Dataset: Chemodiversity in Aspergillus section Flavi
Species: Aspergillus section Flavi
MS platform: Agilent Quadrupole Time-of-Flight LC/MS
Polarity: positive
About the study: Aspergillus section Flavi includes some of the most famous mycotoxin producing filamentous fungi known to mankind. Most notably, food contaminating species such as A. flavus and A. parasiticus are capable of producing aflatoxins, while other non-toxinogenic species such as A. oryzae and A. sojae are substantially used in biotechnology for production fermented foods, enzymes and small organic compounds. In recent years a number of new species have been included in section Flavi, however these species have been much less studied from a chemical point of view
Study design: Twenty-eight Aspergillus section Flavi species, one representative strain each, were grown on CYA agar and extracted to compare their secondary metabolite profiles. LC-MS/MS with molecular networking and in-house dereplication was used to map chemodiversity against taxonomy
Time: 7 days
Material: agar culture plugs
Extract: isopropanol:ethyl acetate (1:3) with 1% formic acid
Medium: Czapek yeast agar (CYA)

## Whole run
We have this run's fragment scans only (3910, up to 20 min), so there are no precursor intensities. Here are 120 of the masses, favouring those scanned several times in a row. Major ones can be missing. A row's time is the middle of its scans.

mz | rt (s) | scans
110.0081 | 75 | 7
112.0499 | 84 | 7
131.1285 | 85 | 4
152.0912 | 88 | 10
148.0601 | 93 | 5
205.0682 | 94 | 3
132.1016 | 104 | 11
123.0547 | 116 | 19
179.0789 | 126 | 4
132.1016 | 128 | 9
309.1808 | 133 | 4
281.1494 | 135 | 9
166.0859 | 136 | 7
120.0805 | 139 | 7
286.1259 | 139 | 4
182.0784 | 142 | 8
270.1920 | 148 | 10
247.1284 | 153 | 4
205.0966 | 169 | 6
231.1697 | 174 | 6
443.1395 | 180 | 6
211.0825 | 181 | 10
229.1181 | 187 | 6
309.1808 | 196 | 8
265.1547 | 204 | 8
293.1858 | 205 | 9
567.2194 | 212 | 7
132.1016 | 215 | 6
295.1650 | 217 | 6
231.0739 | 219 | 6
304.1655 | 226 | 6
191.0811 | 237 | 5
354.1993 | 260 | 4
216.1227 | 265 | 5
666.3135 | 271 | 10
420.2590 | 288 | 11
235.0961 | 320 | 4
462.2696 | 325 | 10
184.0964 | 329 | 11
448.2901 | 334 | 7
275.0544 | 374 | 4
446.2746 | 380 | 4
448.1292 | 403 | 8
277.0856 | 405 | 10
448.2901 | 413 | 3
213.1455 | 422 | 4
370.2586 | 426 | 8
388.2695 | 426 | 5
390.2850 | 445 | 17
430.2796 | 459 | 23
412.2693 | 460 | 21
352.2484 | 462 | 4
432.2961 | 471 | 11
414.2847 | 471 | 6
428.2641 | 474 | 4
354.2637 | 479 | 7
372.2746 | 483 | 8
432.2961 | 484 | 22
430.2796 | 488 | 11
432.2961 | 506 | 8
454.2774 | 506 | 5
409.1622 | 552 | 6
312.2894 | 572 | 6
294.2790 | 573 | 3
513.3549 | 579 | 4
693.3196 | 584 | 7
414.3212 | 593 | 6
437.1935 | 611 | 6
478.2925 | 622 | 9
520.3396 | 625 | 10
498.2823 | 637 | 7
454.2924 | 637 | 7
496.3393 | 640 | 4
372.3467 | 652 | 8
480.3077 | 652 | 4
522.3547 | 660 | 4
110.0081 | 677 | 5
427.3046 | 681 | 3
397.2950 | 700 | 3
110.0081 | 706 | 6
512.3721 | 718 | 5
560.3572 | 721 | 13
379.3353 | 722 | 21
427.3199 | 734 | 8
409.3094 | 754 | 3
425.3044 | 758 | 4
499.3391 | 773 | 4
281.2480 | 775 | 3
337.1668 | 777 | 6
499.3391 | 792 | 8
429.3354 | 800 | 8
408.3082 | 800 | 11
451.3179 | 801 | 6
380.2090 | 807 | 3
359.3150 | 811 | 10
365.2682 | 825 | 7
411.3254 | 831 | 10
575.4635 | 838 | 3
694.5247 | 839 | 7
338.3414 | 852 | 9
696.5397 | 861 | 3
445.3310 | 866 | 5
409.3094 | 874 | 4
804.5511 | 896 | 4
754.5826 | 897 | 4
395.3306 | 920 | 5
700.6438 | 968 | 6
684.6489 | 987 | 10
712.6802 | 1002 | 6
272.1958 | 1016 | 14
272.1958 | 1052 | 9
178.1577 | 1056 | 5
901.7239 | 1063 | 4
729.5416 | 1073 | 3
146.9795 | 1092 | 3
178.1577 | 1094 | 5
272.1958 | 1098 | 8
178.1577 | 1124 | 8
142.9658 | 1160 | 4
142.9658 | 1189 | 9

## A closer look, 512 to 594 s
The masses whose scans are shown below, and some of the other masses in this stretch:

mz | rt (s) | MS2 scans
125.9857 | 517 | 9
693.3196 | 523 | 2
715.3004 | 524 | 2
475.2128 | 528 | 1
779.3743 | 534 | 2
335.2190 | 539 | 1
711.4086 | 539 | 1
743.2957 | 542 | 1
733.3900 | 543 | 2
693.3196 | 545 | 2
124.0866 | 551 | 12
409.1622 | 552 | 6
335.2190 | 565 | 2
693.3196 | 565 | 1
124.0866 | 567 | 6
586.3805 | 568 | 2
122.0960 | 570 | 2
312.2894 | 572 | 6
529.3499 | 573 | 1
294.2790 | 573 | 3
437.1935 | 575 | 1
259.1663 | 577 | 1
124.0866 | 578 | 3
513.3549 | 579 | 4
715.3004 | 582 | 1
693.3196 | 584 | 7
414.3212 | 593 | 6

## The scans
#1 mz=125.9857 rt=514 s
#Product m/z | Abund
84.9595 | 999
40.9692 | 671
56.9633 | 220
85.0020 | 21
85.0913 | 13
Likely inorganic or metal-containing ion. (p = 0.80)

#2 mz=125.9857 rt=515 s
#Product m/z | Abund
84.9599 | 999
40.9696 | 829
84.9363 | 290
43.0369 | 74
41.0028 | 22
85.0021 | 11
Likely inorganic or metal-containing ion. (p = 0.80)

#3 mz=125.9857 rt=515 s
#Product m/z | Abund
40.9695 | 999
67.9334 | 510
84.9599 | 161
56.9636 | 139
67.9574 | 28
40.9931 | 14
Likely inorganic or metal-containing ion. (p = 0.80)

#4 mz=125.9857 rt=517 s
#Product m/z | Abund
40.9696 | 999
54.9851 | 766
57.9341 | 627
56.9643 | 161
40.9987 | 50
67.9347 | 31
Likely inorganic or metal-containing ion. This scan alone may not settle the call. (p = 0.78)

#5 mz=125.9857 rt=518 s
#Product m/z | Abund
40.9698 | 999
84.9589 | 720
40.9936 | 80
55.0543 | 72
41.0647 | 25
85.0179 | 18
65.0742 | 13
Likely inorganic or metal-containing ion. (p = 0.80)

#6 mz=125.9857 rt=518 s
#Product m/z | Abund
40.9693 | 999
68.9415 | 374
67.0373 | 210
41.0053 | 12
Likely inorganic or metal-containing ion. (p = 0.65)

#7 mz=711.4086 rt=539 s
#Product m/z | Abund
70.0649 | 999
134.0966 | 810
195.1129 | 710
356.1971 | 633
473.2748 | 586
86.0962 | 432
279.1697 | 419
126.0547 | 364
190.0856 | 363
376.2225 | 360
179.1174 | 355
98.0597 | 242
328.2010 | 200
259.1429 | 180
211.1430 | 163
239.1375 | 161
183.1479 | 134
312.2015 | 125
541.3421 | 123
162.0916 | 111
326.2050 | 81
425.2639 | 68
C37H55N6O8+; most likely C37H54N6O8 as [M+H]+. No structure assigned. (p = 0.99). Likely class: Peptidomimetics.
Structure candidates for C37H54N6O8 [M+H]+, most likely first: Aspergillicin C, CCC(C)C1NC(=O)C(NC(C)=O)C(C)OC(=O)C(C(C)C)NC(=O)C(Cc2ccccc2)N(C)C(=O)C2CCCN2C(=O)C2CCCN2C1=O, p=0.49; something else, p=0.51
Assigned peaks: 541.3421 C35H45N2O3+; 473.2748 C25H37N4O5+; 376.2225 C20H30N3O4+; 328.2010 C19H26N3O2+; 279.1697 C15H23N2O3+; 259.1429 C15H19N2O2+; 239.1375 C12H19N2O3+; 211.1430 C11H19N2O2+; 195.1129 C10H15N2O2+; 190.0856 C11H12NO2+; 183.1479 C10H19N2O+; 179.1174 C10H15N2O+; 162.0916 C10H12NO+; 134.0966 C9H12N+; 126.0547 C6H8NO2+; 98.0597 C5H8NO+; 86.0962 C5H12N+; 70.0649 C4H8N+

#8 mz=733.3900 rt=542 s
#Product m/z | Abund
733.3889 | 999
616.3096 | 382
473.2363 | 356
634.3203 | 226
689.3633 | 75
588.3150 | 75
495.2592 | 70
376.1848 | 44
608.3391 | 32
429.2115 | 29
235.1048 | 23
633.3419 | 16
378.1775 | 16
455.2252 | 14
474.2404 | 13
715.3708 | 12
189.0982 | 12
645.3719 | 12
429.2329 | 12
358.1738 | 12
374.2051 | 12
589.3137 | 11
Comes out with scan 7, and together they fit one molecule, C37H54N6O8, as [M+H]+ there and [M+Na]+ here. Likely Aspergillicin C, CCC(C)C1NC(=O)C(NC(C)=O)C(C)OC(=O)C(C(C)C)NC(=O)C(Cc2ccccc2)N(C)C(=O)C2CCCN2C(=O)C2CCCN2C1=O or a close isomer (C37H54N6O8, [M+Na]+). (p = 0.74). Likely class: Peptidomimetics.
Assigned peaks: 733.3889 C37H54N6NaO8+ precursor; 608.3391 C31H47N5NaO6+; 235.1048 C10H16N2NaO3+

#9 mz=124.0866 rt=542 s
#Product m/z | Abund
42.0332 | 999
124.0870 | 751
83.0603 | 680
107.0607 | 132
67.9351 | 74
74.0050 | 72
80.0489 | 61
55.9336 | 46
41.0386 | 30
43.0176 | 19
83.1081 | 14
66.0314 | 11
The ion is C6H10N3+. (p = 1.00).
Assigned peaks: 124.0870 C6H10N3+ precursor; 107.0607 C6H7N2+ loss of NH3; 83.0603 C4H7N2+ loss of C2H3N; 80.0489 C5H6N+ loss of CH4N2; 42.0332 C2H4N+ loss of C4H6N2

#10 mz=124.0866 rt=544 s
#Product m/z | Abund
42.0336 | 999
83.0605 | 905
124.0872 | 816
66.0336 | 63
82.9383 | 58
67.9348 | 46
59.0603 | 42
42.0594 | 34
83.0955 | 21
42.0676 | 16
The ion is C6H10N3+. (p = 0.98).
Assigned peaks: 124.0872 C6H10N3+ precursor; 83.0605 C4H7N2+ loss of C2H3N; 66.0336 C4H4N+ loss of C2H6N2; 59.0603 C2H7N2+ loss of C4H3N; 42.0336 C2H4N+ loss of C4H6N2

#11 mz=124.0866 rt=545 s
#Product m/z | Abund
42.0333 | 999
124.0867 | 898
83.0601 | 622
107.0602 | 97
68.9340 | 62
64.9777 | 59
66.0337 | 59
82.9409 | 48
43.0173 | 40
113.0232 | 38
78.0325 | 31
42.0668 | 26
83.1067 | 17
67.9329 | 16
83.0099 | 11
The ion is C6H10N3+. (p = 1.00).
Assigned peaks: 124.0867 C6H10N3+ precursor; 107.0602 C6H7N2+ loss of NH3; 83.0601 C4H7N2+ loss of C2H3N; 66.0337 C4H4N+ loss of C2H6N2; 42.0333 C2H4N+ loss of C4H6N2

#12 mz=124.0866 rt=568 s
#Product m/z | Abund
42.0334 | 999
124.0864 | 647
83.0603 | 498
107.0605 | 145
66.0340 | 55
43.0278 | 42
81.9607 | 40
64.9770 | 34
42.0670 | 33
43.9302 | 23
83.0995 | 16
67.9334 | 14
The ion is C6H10N3+. (p = 1.00).
Assigned peaks: 124.0864 C6H10N3+ precursor; 107.0605 C6H7N2+ loss of NH3; 83.0603 C4H7N2+ loss of C2H3N; 66.0340 C4H4N+ loss of C2H6N2; 42.0334 C2H4N+ loss of C4H6N2

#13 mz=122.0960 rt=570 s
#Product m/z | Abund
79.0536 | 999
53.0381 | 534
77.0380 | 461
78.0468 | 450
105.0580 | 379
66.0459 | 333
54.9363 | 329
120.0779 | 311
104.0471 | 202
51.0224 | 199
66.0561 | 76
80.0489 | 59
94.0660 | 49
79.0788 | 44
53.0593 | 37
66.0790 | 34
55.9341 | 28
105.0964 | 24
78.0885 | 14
The ion is C8H12N+. (p = 0.99).
Assigned peaks: 80.0489 C5H6N+ loss of C3H6; 79.0536 C6H7+ loss of C2H5N; 78.0468 C6H6+•; 77.0380 C6H5+ loss of C2H7N; 53.0381 C4H5+ loss of C4H7N; 51.0224 C4H3+ loss of C4H9N

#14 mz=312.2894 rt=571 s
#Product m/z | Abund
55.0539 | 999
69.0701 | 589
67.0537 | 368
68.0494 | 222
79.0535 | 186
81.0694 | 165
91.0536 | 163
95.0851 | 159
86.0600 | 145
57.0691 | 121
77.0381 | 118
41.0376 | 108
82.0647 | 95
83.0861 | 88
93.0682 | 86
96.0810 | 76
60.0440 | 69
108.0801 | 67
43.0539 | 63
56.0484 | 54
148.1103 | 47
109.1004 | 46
C19H38NO2+; most likely C19H37NO2 as [M+H]+. No structure assigned. (p = 0.92).
Assigned peaks: 109.1004 C8H13+; 108.0801 C7H10N+; 96.0810 C6H10N+; 95.0851 C7H11+; 91.0536 C7H7+; 86.0600 C4H8NO+; 83.0861 C6H11+; 82.0647 C5H8N+; 81.0694 C6H9+; 79.0535 C6H7+; 77.0381 C6H5+; 69.0701 C5H9+; 68.0494 C4H6N+; 67.0537 C5H7+; 60.0440 C2H6NO+; 57.0691 C4H9+; 56.0484 C3H6N+; 55.0539 C4H7+; 43.0539 C3H7+; 41.0376 C3H5+

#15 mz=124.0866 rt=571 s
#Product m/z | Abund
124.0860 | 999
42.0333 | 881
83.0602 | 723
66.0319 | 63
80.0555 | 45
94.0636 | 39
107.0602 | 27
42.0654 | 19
The ion is C6H10N3+. (p = 0.98).
Assigned peaks: 124.0860 C6H10N3+ precursor; 83.0602 C4H7N2+ loss of C2H3N; 42.0333 C2H4N+ loss of C4H6N2

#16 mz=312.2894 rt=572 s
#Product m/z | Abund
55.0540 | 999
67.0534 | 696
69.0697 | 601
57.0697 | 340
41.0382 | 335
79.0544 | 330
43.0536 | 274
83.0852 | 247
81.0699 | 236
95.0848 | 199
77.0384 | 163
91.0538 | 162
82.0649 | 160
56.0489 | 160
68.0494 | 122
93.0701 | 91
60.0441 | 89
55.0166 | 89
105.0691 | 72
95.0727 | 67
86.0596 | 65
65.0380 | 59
C19H38NO2+; most likely C19H37NO2 as [M+H]+. No structure assigned. (p = 0.92).
Assigned peaks: 105.0691 C8H9+; 95.0848 C7H11+; 93.0701 C7H9+; 91.0538 C7H7+; 86.0596 C4H8NO+; 83.0852 C6H11+; 82.0649 C5H8N+; 81.0699 C6H9+; 79.0544 C6H7+; 77.0384 C6H5+; 69.0697 C5H9+; 68.0494 C4H6N+; 67.0534 C5H7+; 65.0380 C5H5+; 60.0441 C2H6NO+; 57.0697 C4H9+; 56.0489 C3H6N+; 55.0540 C4H7+; 43.0536 C3H7+; 41.0382 C3H5+

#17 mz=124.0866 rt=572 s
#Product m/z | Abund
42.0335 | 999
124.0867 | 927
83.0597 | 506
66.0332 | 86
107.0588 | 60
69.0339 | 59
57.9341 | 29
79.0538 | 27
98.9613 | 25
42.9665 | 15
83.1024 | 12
The ion is C6H10N3+. (p = 0.98).
Assigned peaks: 124.0867 C6H10N3+ precursor; 83.0597 C4H7N2+ loss of C2H3N; 66.0332 C4H4N+ loss of C2H6N2; 42.0335 C2H4N+ loss of C4H6N2

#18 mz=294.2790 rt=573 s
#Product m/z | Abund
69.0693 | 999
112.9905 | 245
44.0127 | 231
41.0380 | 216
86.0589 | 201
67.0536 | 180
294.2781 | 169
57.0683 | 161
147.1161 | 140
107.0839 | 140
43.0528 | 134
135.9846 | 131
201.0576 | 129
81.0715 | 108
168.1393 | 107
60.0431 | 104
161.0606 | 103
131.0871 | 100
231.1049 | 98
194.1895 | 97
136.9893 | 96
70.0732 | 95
The ion is C19H36NO+. (p = 0.90).
Structure candidates for C19H35NO [M+H]+, most likely first: CCCCCCC1CCC2CCCCC23CCC(CO)N13, p=0.14; something else, p=0.86
Assigned peaks: 294.2781 C19H36NO+ precursor; 194.1895 C13H24N+; 147.1161 C11H15+; 86.0589 C4H8NO+; 69.0693 C5H9+; 67.0536 C5H7+; 44.0127 CH2NO+; 41.0380 C3H5+

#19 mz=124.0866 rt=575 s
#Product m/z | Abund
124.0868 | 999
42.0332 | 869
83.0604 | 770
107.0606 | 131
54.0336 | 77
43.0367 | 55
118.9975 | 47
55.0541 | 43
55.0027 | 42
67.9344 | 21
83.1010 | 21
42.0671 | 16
The ion is C6H10N3+. (p = 1.00).
Assigned peaks: 124.0868 C6H10N3+ precursor; 107.0606 C6H7N2+ loss of NH3; 83.0604 C4H7N2+ loss of C2H3N; 55.0541 C4H7+ loss of C2H3N3; 54.0336 C3H4N+ loss of C3H6N2; 42.0332 C2H4N+ loss of C4H6N2

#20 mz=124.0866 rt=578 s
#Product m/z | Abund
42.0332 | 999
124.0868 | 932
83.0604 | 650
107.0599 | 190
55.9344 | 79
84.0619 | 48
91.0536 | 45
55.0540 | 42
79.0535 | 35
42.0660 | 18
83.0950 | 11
The ion is C6H10N3+. (p = 1.00).
Assigned peaks: 124.0868 C6H10N3+ precursor; 107.0599 C6H7N2+ loss of NH3; 83.0604 C4H7N2+ loss of C2H3N; 55.0540 C4H7+ loss of C2H3N3; 42.0332 C2H4N+ loss of C4H6N2

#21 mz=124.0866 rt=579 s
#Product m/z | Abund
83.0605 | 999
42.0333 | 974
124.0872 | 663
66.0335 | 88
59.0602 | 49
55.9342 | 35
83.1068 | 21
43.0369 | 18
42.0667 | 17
The ion is C6H10N3+. (p = 0.98).
Assigned peaks: 124.0872 C6H10N3+ precursor; 83.0605 C4H7N2+ loss of C2H3N; 66.0335 C4H4N+ loss of C2H6N2; 59.0602 C2H7N2+ loss of C4H3N; 42.0333 C2H4N+ loss of C4H6N2

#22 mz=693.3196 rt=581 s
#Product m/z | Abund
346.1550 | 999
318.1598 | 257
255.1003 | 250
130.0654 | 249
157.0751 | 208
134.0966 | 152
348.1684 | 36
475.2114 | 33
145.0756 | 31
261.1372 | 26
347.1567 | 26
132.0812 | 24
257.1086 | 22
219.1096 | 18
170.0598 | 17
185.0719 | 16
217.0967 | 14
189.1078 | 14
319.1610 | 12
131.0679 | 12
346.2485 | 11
C42H41N6O4+; most likely C42H40N6O4 as [M+H]+. No structure assigned. (p = 0.95). Likely class: Indoles and derivatives.
Structure candidates for C42H40N6O4 [M+H]+, most likely first: Ditryptophenaline, CN1C(=O)C2CC3(C45CC6C(=O)N(C)C(Cc7ccccc7)C(=O)N6C4Nc4ccccc45)c4ccccc4NC3N2C(=O)C1Cc1ccccc1, p=0.41; CN1C(=O)C(Cc2cn(C34CC5C(=O)N(C)C(Cc6ccccc6)C(=O)N5C3Nc3ccccc34)c3ccccc23)NC(=O)C1Cc1ccccc1, p=0.20; CN1C(=O)C(Cc2c[nH]c3cc(C45CC6C(=O)N(C)C(Cc7ccccc7)C(=O)N6C4Nc4ccccc45)ccc23)NC(=O)C1Cc1ccccc1, p=0.05; something else, p=0.34
Assigned peaks: 346.1550 C21H20N3O2+; 318.1598 C20H20N3O+; 255.1003 C16H15O3+; 157.0751 C10H9N2+; 134.0966 C9H12N+; 130.0654 C9H8N+

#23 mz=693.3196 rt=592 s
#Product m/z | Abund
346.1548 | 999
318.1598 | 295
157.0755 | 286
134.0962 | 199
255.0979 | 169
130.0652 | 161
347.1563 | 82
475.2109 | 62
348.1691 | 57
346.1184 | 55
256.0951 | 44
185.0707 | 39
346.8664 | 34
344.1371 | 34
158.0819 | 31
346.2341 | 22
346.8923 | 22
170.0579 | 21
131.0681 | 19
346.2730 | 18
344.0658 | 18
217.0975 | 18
C42H41N6O4+; most likely C42H40N6O4 as [M+H]+. No structure assigned. (p = 0.93). Likely class: Indoles and derivatives.
Structure candidates for C42H40N6O4 [M+H]+, most likely first: Ditryptophenaline, CN1C(=O)C2CC3(C45CC6C(=O)N(C)C(Cc7ccccc7)C(=O)N6C4Nc4ccccc45)c4ccccc4NC3N2C(=O)C1Cc1ccccc1, p=0.41; CN1C(=O)C(Cc2cn(C34CC5C(=O)N(C)C(Cc6ccccc6)C(=O)N5C3Nc3ccccc34)c3ccccc23)NC(=O)C1Cc1ccccc1, p=0.20; CN1C(=O)C(Cc2c[nH]c3cc(C45CC6C(=O)N(C)C(Cc7ccccc7)C(=O)N6C4Nc4ccccc45)ccc23)NC(=O)C1Cc1ccccc1, p=0.05; something else, p=0.34
Assigned peaks: 475.2109 C30H27N4O2+; 348.1691 C21H22N3O2+; 346.1548 C21H20N3O2+; 346.1184 C20H16N3O3+; 318.1598 C20H20N3O+; 256.0951 C15H14NO3+; 255.0979 C12H11N6O+; 157.0755 C10H9N2+; 134.0962 C9H12N+; 130.0652 C9H8N+

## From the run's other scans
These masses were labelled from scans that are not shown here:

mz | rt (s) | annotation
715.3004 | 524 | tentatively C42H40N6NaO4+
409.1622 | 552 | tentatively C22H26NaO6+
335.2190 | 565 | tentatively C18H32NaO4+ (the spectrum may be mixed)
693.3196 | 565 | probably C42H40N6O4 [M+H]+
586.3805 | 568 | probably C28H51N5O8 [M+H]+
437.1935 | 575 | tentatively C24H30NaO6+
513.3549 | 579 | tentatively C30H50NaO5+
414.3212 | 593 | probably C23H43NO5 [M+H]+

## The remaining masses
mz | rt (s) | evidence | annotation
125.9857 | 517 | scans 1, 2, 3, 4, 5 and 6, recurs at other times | probably an inorganic or metal-containing ion (perhaps background, or a peak's tail)
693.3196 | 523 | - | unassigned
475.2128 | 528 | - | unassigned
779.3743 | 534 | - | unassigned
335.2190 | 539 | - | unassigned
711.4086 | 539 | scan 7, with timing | probably [M+H]+ of the molecule that gives 733.3900 (likely Aspergillicin C or an isomer)
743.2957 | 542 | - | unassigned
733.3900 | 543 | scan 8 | likely Aspergillicin C or an isomer, C37H54N6O8 [M+Na]+
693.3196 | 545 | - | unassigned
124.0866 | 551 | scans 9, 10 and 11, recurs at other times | C6H10N3+ (perhaps background, or a peak's tail)
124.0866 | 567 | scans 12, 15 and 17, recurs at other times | C6H10N3+ (perhaps background, or a peak's tail)
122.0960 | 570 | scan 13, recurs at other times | C8H12N+ (perhaps background, or a peak's tail)
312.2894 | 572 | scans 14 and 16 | probably C19H37NO2 [M+H]+
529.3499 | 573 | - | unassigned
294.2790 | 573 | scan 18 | C19H36NO+
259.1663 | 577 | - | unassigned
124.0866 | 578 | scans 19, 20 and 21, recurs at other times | C6H10N3+ (perhaps background, or a peak's tail)
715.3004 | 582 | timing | probably [M+Na]+ of the molecule that gives 693.3196 (C42H40N6O4)
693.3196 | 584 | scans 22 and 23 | probably C42H40N6O4 [M+H]+

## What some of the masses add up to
- At 543 s, 2 masses probably come from one molecule, likely Aspergillicin C or an isomer (C37H54N6O8): 733.3900 [M+Na]+ and 711.4086 [M+H]+.
- At 584 s, 2 masses probably come from one molecule, C42H40N6O4: 693.3196 [M+H]+ and 715.3004 [M+Na]+.